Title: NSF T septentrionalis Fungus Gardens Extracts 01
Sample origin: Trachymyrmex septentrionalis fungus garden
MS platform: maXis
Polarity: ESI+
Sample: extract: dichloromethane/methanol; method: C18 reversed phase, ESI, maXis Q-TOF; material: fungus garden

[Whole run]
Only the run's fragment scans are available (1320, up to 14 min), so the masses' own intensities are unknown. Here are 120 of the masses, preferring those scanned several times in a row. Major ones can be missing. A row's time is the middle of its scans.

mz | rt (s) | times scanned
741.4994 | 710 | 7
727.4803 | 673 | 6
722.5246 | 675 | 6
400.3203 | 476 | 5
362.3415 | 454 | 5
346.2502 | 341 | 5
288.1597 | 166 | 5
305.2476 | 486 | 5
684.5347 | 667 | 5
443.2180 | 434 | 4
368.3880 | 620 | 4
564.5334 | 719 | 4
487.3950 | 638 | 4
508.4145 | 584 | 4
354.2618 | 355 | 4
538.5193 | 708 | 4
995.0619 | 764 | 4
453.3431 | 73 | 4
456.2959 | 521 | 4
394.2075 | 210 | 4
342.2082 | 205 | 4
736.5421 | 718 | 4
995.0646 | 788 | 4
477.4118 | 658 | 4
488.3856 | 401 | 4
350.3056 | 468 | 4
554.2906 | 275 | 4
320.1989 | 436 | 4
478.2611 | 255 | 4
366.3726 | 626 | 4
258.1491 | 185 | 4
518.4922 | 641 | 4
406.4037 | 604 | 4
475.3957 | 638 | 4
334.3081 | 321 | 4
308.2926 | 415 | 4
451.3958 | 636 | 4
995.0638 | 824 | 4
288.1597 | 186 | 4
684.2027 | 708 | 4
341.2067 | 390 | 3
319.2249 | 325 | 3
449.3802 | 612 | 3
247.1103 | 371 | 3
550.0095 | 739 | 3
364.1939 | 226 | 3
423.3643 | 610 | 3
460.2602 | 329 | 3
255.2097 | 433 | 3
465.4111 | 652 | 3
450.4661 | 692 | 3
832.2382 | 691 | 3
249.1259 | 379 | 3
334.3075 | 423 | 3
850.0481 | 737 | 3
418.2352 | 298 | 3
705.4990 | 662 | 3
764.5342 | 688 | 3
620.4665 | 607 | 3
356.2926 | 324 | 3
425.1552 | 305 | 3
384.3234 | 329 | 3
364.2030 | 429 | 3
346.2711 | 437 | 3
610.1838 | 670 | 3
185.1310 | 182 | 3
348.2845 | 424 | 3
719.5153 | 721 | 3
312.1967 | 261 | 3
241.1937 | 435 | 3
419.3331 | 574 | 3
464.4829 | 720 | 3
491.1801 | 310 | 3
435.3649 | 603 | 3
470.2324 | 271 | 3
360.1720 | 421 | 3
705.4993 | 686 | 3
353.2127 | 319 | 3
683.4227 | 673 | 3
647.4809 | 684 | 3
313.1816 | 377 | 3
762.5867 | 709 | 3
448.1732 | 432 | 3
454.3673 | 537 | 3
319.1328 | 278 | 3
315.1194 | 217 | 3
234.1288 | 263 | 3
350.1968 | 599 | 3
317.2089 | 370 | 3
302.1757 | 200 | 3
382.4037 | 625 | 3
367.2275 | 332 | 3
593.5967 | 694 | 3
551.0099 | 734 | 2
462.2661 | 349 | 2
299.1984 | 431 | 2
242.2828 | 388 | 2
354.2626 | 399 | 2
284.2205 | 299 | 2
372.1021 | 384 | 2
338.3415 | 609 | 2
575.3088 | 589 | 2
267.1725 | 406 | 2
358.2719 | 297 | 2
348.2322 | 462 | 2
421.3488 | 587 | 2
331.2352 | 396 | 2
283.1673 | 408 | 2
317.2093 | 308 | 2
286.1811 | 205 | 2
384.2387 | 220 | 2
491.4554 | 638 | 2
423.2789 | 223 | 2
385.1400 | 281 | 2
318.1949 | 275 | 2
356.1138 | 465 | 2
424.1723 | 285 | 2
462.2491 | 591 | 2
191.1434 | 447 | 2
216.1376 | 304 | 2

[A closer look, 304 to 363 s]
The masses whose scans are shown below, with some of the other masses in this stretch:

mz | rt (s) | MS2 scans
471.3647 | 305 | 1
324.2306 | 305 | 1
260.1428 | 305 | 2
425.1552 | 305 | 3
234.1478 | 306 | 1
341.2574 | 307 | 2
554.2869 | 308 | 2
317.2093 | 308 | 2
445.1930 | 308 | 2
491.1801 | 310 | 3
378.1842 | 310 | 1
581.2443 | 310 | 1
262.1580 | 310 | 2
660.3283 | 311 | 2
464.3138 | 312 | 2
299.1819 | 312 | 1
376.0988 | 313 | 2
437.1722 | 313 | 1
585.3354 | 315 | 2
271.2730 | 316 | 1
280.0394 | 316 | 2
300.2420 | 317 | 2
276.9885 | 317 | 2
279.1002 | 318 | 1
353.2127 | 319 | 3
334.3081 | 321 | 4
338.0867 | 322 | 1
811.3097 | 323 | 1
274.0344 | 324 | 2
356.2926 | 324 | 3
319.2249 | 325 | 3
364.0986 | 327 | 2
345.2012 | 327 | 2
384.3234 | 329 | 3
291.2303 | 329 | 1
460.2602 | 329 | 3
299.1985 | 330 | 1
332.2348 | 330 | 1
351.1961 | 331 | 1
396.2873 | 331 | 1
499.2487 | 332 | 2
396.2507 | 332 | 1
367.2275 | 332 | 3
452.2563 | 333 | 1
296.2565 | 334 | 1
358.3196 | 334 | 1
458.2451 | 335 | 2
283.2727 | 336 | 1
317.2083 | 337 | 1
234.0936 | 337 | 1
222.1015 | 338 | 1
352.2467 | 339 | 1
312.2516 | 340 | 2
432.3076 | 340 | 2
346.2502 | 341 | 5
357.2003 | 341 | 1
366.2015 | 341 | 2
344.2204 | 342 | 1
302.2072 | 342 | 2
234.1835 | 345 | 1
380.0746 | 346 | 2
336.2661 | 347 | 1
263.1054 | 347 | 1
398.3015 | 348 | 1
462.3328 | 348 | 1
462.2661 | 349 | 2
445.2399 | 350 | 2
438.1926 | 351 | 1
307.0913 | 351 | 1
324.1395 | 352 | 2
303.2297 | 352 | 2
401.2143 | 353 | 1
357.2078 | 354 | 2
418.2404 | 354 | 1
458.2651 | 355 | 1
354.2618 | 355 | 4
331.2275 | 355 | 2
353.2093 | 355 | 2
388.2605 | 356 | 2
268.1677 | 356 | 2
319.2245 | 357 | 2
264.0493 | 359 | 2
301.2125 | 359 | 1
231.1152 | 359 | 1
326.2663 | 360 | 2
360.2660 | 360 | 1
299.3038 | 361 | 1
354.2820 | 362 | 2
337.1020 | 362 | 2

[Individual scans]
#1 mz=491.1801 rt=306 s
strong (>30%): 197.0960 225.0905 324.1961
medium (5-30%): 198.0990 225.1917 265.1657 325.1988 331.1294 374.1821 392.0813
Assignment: Tentative composition C27H27N2O7+.
Peak assignments: 197.0960 C14H13O+; 225.0905 C15H13O2+; 331.1294 C17H19N2O5+

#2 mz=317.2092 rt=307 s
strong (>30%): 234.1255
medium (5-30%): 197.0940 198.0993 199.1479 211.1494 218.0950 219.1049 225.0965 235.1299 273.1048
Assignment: Tentative composition C20H29O3+. This scan alone may not settle the call.
Peak assignments: 199.1479 C15H19+; 234.1255 C14H18O3+•

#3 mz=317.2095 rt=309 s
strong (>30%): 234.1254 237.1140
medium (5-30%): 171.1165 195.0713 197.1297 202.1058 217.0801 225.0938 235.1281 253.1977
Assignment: Tentative composition C20H29O3+. This scan alone may not settle the call. Much of the strong signal is not assigned to this ion.

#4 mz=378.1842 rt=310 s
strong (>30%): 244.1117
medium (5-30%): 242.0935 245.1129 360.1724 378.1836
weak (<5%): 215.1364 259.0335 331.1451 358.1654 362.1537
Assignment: Tentative composition C27H24NO+. This scan alone may not settle the call.
Peak assignments: 244.1117 C18H14N+; 378.1836 C27H24NO+ precursor

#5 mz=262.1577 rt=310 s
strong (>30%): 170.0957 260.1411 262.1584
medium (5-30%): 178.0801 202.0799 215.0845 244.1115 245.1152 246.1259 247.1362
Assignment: Tentative composition C19H20N+. This scan alone may not settle the call.

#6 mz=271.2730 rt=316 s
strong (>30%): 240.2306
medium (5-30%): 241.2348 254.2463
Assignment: Tentative composition C16H35N2O+. This scan alone may not settle the call.

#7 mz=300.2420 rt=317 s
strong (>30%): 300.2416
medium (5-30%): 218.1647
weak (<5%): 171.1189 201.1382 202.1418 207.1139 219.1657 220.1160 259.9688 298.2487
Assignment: Tentative composition C19H30N3+.
Peak assignments: 201.1382 C13H17N2+ (C6H13N lost); 218.1647 C13H20N3+ (C6H10 lost); 300.2416 C19H30N3+ precursor
Possible structures for C19H29N3 [M+H]+ (probability): 15% 1,2-dicyclohexyl-3-phenylguanidine, c1ccc(NC(=NC2CCCCC2)NC2CCCCC2)cc1; 85% none of these

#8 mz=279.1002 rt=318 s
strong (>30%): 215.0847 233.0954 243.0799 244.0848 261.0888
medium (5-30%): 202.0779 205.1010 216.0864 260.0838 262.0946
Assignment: Likely formula C18H14O3 ([M+H]+, ion C18H15O3+).
Peak assignments: 202.0779 C16H10+•; 205.1010 C16H13+ (C2H2O3 lost); 215.0847 C17H11+ (CH2O2 + H2O lost); 233.0954 C17H13O+ (CH2O2 lost); 243.0799 C18H11O+ (2 H2O lost); 260.0838 C18H12O2+•
Possible structures for C18H14O3 [M+H]+ (probability): 6% OC1c2ccc3c(ccc4ccccc43)c2C2OC2C1O; 5% OC1c2ccc3ccc4ccccc4c3c2C2OC2C1O; 89% none of these

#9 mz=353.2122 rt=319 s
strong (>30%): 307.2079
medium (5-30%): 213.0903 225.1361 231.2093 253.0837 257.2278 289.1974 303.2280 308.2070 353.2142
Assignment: Tentatively 2-(3,5-ditert-butyl-4-hydroxyphenyl)sulfanylhexanoic acid, CCCCC(Sc1cc(C(C)(C)C)c(O)c(C(C)(C)C)c1)C(=O)O (C20H32O3S, [M+H]+). This scan alone may not settle the call.
Peak assignments: 289.1974 C19H29S+ (CH2O2 + H2O lost); 307.2079 C19H31OS+ (CH2O2 lost); 353.2142 C20H33O3S+ precursor
Possible structures for C20H32O3S [M+H]+ (probability): 52% 2-(3,5-ditert-butyl-4-hydroxyphenyl)sulfanylhexanoic acid, CCCCC(Sc1cc(C(C)(C)C)c(O)c(C(C)(C)C)c1)C(=O)O; 48% none of these

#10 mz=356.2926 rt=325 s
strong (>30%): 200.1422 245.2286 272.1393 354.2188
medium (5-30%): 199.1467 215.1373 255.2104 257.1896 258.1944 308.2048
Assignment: Tentative composition C22H39NNaO+. This ion alone may not settle the call. Much of the strong signal is not assigned to this ion.

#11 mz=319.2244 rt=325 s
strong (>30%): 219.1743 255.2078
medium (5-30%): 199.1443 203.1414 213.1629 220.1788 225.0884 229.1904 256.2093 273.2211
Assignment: Tentative composition C18H32NaO3+.
Peak assignments: 203.1414 C12H20NaO+; 213.1629 C16H21+; 219.1743 C15H23O+

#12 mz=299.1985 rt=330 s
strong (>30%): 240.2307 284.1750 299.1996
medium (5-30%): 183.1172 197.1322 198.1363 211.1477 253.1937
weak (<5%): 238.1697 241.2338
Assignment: Ion formula C20H27O2+; adduct and structure open. This scan alone may not settle the call.

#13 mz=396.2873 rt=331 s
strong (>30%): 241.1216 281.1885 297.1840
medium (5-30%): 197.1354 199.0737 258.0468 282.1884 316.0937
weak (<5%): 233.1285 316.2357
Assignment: Tentative composition C26H38NO2+. This scan alone may not settle the call.
Peak assignments: 241.1216 C16H17O2+; 281.1885 C20H25O+; 297.1840 C20H25O2+ (C6H13N lost)

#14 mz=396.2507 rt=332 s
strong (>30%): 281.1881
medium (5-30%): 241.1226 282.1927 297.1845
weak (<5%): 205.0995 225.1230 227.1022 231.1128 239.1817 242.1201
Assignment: Tentative composition C25H34NO3+. This scan alone may not settle the call.

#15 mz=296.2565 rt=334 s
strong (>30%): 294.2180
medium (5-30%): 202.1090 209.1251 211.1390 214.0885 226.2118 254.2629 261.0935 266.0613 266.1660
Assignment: Tentative composition C18H34NO2+. This scan alone may not settle the call. Much of the strong signal is not assigned to this ion.

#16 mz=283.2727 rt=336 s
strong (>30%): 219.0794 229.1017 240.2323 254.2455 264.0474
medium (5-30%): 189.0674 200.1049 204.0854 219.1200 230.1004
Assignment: Tentative composition C17H35N2O+. This scan alone may not settle the call. Much of the strong signal is not assigned to this ion.

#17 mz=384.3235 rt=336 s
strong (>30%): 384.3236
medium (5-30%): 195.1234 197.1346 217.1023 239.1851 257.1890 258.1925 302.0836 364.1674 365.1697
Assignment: Tentative composition C26H42NO+. This scan alone may not settle the call.

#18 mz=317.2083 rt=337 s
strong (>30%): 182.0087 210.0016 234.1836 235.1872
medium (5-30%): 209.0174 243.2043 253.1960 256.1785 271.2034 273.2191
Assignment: Neutral losses: CO2 to 273.2191, CH2O2 to 271.2034. No confident formula. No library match.

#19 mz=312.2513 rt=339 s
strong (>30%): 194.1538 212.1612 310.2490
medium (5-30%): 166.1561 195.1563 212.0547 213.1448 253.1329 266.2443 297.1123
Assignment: No confident formula. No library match.

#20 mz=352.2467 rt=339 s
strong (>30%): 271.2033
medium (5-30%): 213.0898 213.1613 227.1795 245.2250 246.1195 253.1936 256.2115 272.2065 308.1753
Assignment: Tentative composition C20H34NO4+. This scan alone may not settle the call.

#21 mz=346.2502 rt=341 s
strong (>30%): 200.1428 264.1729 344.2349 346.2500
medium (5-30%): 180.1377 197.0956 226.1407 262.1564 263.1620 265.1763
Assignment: Formula candidates: C18H37NO3P+ 0.20. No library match.

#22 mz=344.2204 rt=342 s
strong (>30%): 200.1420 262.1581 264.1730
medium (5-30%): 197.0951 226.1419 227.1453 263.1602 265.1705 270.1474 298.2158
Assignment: Tentative composition C21H30NO3+. This scan alone may not settle the call.
Peak assignments: 197.0951 C14H13O+; 262.1581 C19H20N+; 264.1730 C16H24O3+•; 270.1474 C17H20NO2+ (C4H10O lost); 298.2158 C20H28NO+ (CH2O2 lost)

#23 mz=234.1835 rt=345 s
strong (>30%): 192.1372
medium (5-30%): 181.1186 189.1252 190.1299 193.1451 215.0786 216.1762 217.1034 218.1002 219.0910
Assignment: Neutral losses: C3H6 to 192.1372, C2H7N to 189.1252. No confident formula. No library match.

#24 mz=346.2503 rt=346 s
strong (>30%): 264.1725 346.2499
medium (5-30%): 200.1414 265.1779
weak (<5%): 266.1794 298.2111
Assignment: Formula candidates: C18H37NO3P+ 0.09. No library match.

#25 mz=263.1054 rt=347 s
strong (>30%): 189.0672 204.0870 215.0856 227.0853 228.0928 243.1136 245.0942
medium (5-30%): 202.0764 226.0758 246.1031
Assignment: Tentative composition C18H15O2+. This spectrum alone may not be enough to confirm it.

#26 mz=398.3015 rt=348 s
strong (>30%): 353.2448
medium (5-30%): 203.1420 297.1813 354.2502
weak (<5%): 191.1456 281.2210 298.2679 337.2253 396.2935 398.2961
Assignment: Neutral losses: C2H7N to 353.2448. Formula candidates: C21H40N3O4+ 0.43. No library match.

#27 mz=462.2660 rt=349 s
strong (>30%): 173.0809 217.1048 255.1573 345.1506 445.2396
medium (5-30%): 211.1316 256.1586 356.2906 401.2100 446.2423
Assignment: Neutral losses: NH3 to 445.2396. No confident formula. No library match.

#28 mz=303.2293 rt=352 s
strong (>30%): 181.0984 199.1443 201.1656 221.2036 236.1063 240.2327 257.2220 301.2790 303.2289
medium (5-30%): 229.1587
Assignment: Tentative composition C18H32NaO2+. Possibly formed in the source. Much of the strong signal is not assigned to this ion.

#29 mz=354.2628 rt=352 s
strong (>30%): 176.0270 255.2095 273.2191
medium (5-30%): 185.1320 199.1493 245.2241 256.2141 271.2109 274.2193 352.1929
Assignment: Tentative composition C20H36NO4+.

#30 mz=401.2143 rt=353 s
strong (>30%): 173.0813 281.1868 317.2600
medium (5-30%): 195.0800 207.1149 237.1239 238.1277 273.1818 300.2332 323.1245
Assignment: Tentative composition C20H33O8+. This scan alone may not settle the call. Much of the strong signal is not assigned to this ion.

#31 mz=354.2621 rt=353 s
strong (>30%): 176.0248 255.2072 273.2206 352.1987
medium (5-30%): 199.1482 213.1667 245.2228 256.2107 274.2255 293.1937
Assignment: Tentative composition C20H36NO4+. This scan alone may not settle the call. Much of the strong signal is not assigned to this ion.

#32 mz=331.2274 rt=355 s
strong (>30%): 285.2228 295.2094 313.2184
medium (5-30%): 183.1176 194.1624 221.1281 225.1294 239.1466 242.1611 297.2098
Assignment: Tentative composition C21H31O3+.

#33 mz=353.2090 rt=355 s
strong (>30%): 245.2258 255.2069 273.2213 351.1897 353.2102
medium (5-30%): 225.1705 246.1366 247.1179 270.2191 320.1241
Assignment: Tentative composition C21H30NaO3+. This ion alone may not settle the call.

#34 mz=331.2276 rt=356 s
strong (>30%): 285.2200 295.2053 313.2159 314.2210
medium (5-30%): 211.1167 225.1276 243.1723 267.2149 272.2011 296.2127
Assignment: Tentative composition C21H31O3+.
Peak assignments: 285.2200 C20H29O+ (CH2O2 lost); 295.2053 C21H27O+ (2 H2O lost); 296.2127 C21H28O+•; 313.2159 C21H29O2+ (H2O lost)
Possible structures for C21H32O4 [M+H-H2O]+ (probability): 7% CC(=O)C1(O)CCC2C3CCC4CC(O)CCC4(C)C3C(=O)CC21C; 5% Alfadolone, CC12CC(=O)C3C(CCC4CC(O)CCC43C)C1CCC2C(=O)CO; 88% none of these

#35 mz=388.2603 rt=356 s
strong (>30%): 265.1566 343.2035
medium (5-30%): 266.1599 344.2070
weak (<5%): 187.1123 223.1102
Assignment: Tentative composition C25H35NNaO+. This ion alone may not settle the call.
Peak assignments: 265.1566 C17H22NaO+; 343.2035 C23H28NaO+ (C2H7N lost)

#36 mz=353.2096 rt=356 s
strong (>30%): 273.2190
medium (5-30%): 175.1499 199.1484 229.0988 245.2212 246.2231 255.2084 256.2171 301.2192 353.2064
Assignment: Tentative composition C21H30NaO3+. This ion alone may not settle the call.

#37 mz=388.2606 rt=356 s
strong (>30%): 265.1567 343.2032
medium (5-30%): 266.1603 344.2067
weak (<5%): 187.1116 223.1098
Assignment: Tentative composition C25H35NNaO+. This ion alone may not settle the call.
Peak assignments: 265.1567 C17H22NaO+; 343.2032 C23H28NaO+ (C2H7N lost)

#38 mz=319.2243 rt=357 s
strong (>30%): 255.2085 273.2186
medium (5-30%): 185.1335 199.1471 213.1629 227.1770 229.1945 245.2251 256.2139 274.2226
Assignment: Neutral losses: CH2O2 to 273.2186, CH2O2 + H2O to 255.2085, C2H2O3 to 245.2251. Formula candidates: C18H32NaO3+ 0.09. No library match.

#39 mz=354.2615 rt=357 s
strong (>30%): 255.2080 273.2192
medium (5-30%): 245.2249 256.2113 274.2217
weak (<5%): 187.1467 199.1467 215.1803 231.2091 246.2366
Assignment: Tentative composition C20H36NO4+. This scan alone may not settle the call.

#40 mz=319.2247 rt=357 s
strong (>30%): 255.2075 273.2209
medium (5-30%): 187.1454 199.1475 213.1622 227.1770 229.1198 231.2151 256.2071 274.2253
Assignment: Ion formula C20H31O3+; adduct and structure open. This scan alone may not settle the call. Much of the strong signal is not assigned to this ion.

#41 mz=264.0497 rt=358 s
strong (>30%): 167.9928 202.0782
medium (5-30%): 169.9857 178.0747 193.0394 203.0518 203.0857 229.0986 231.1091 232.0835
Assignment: Likely formula C13H13NOS2 ([M+H]+, ion C13H14NOS2+). This scan alone may not settle the call.
Peak assignments: 167.9928 C7H6NS2+ (C6H8O lost); 169.9857 C7H6OS2+•; 203.0518 C12H11OS+ (CH3NS lost)
Possible structures for C13H13NOS2 [M+H]+ (probability): 45% 2-(1,3-benzothiazol-2-ylsulfanyl)cyclohexan-1-one, O=C1CCCCC1Sc1nc2ccccc2s1; 55% none of these

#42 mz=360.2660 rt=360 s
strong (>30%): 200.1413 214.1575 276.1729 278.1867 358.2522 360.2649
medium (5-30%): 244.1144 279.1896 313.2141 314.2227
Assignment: Formula candidates: C19H39NO3P+ 0.09. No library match.

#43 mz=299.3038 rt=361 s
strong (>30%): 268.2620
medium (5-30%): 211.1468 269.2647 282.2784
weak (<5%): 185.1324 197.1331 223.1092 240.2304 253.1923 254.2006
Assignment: Likely formula C18H38N2O ([M+H]+, ion C18H39N2O+). This scan alone may not settle the call.
Peak assignments: 268.2620 C17H34NO+ (CH5N lost); 282.2784 C18H36NO+ (NH3 lost)

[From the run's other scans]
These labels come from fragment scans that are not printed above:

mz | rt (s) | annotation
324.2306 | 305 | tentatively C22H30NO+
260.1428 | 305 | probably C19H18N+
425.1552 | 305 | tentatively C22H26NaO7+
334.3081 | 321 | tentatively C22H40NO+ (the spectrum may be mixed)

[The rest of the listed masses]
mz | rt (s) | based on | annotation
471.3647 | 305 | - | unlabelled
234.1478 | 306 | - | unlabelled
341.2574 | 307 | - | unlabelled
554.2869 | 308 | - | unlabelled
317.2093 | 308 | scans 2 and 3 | tentatively C20H29O3+
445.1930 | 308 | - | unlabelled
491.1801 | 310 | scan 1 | tentatively C27H27N2O7+
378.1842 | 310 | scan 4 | tentatively C27H24NO+
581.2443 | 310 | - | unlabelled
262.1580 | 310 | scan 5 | tentatively C19H20N+
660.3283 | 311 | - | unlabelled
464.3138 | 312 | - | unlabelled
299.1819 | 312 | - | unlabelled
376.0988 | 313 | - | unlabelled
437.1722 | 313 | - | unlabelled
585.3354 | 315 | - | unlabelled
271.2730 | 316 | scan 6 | tentatively C16H35N2O+
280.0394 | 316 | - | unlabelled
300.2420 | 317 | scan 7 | tentatively C19H30N3+
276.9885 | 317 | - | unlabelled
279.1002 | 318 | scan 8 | probably C18H14O3 [M+H]+
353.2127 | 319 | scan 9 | tentatively 2-(3,5-ditert-butyl-4-hydroxyphenyl)sulfanylhexanoic acid, C20H32O3S [M+H]+
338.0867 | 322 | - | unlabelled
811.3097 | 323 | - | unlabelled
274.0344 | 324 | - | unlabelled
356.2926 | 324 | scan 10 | tentatively C22H39NNaO+ (the spectrum may be mixed)
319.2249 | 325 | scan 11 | tentatively C18H32NaO3+
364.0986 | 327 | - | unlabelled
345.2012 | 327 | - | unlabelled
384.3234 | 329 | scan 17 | tentatively C26H42NO+
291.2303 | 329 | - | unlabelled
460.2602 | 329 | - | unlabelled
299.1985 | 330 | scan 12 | probably C20H27O2+
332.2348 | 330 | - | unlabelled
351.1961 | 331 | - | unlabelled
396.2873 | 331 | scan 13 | tentatively C26H38NO2+
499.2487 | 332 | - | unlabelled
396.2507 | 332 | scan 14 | tentatively C25H34NO3+
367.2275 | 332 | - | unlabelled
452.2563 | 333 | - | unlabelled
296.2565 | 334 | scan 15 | tentatively C18H34NO2+ (the spectrum may be mixed)
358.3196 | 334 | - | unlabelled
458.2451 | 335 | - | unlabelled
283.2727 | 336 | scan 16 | tentatively C17H35N2O+ (the spectrum may be mixed)
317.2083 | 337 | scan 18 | unlabelled
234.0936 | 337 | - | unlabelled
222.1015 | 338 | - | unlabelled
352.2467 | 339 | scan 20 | tentatively C20H34NO4+
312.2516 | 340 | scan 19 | unlabelled
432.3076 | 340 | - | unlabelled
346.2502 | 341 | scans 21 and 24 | unlabelled
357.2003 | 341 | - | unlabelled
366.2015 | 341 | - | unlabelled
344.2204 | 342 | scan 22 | tentatively C21H30NO3+
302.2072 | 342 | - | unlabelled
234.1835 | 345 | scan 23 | unlabelled
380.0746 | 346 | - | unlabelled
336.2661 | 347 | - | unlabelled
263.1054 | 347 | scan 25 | tentatively C18H15O2+
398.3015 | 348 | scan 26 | unlabelled
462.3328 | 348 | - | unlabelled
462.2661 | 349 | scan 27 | unlabelled
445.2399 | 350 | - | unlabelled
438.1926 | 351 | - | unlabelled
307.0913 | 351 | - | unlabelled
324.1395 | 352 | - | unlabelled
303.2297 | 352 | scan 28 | tentatively C18H32NaO2+ (the spectrum may be mixed)
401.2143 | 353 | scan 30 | tentatively C20H33O8+ (the spectrum may be mixed)
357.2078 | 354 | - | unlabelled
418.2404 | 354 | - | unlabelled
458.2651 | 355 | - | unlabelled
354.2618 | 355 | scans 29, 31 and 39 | tentatively C20H36NO4+
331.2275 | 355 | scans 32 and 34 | tentatively C21H31O3+
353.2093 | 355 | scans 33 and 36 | tentatively C21H30NaO3+
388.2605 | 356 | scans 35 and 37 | tentatively C25H35NNaO+
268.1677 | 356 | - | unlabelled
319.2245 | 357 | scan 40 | probably C20H31O3+ (the spectrum may be mixed)
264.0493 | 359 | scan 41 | probably C13H13NOS2 [M+H]+
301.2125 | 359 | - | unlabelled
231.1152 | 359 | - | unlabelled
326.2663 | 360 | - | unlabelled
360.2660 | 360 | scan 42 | unlabelled
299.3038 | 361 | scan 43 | probably C18H38N2O [M+H]+
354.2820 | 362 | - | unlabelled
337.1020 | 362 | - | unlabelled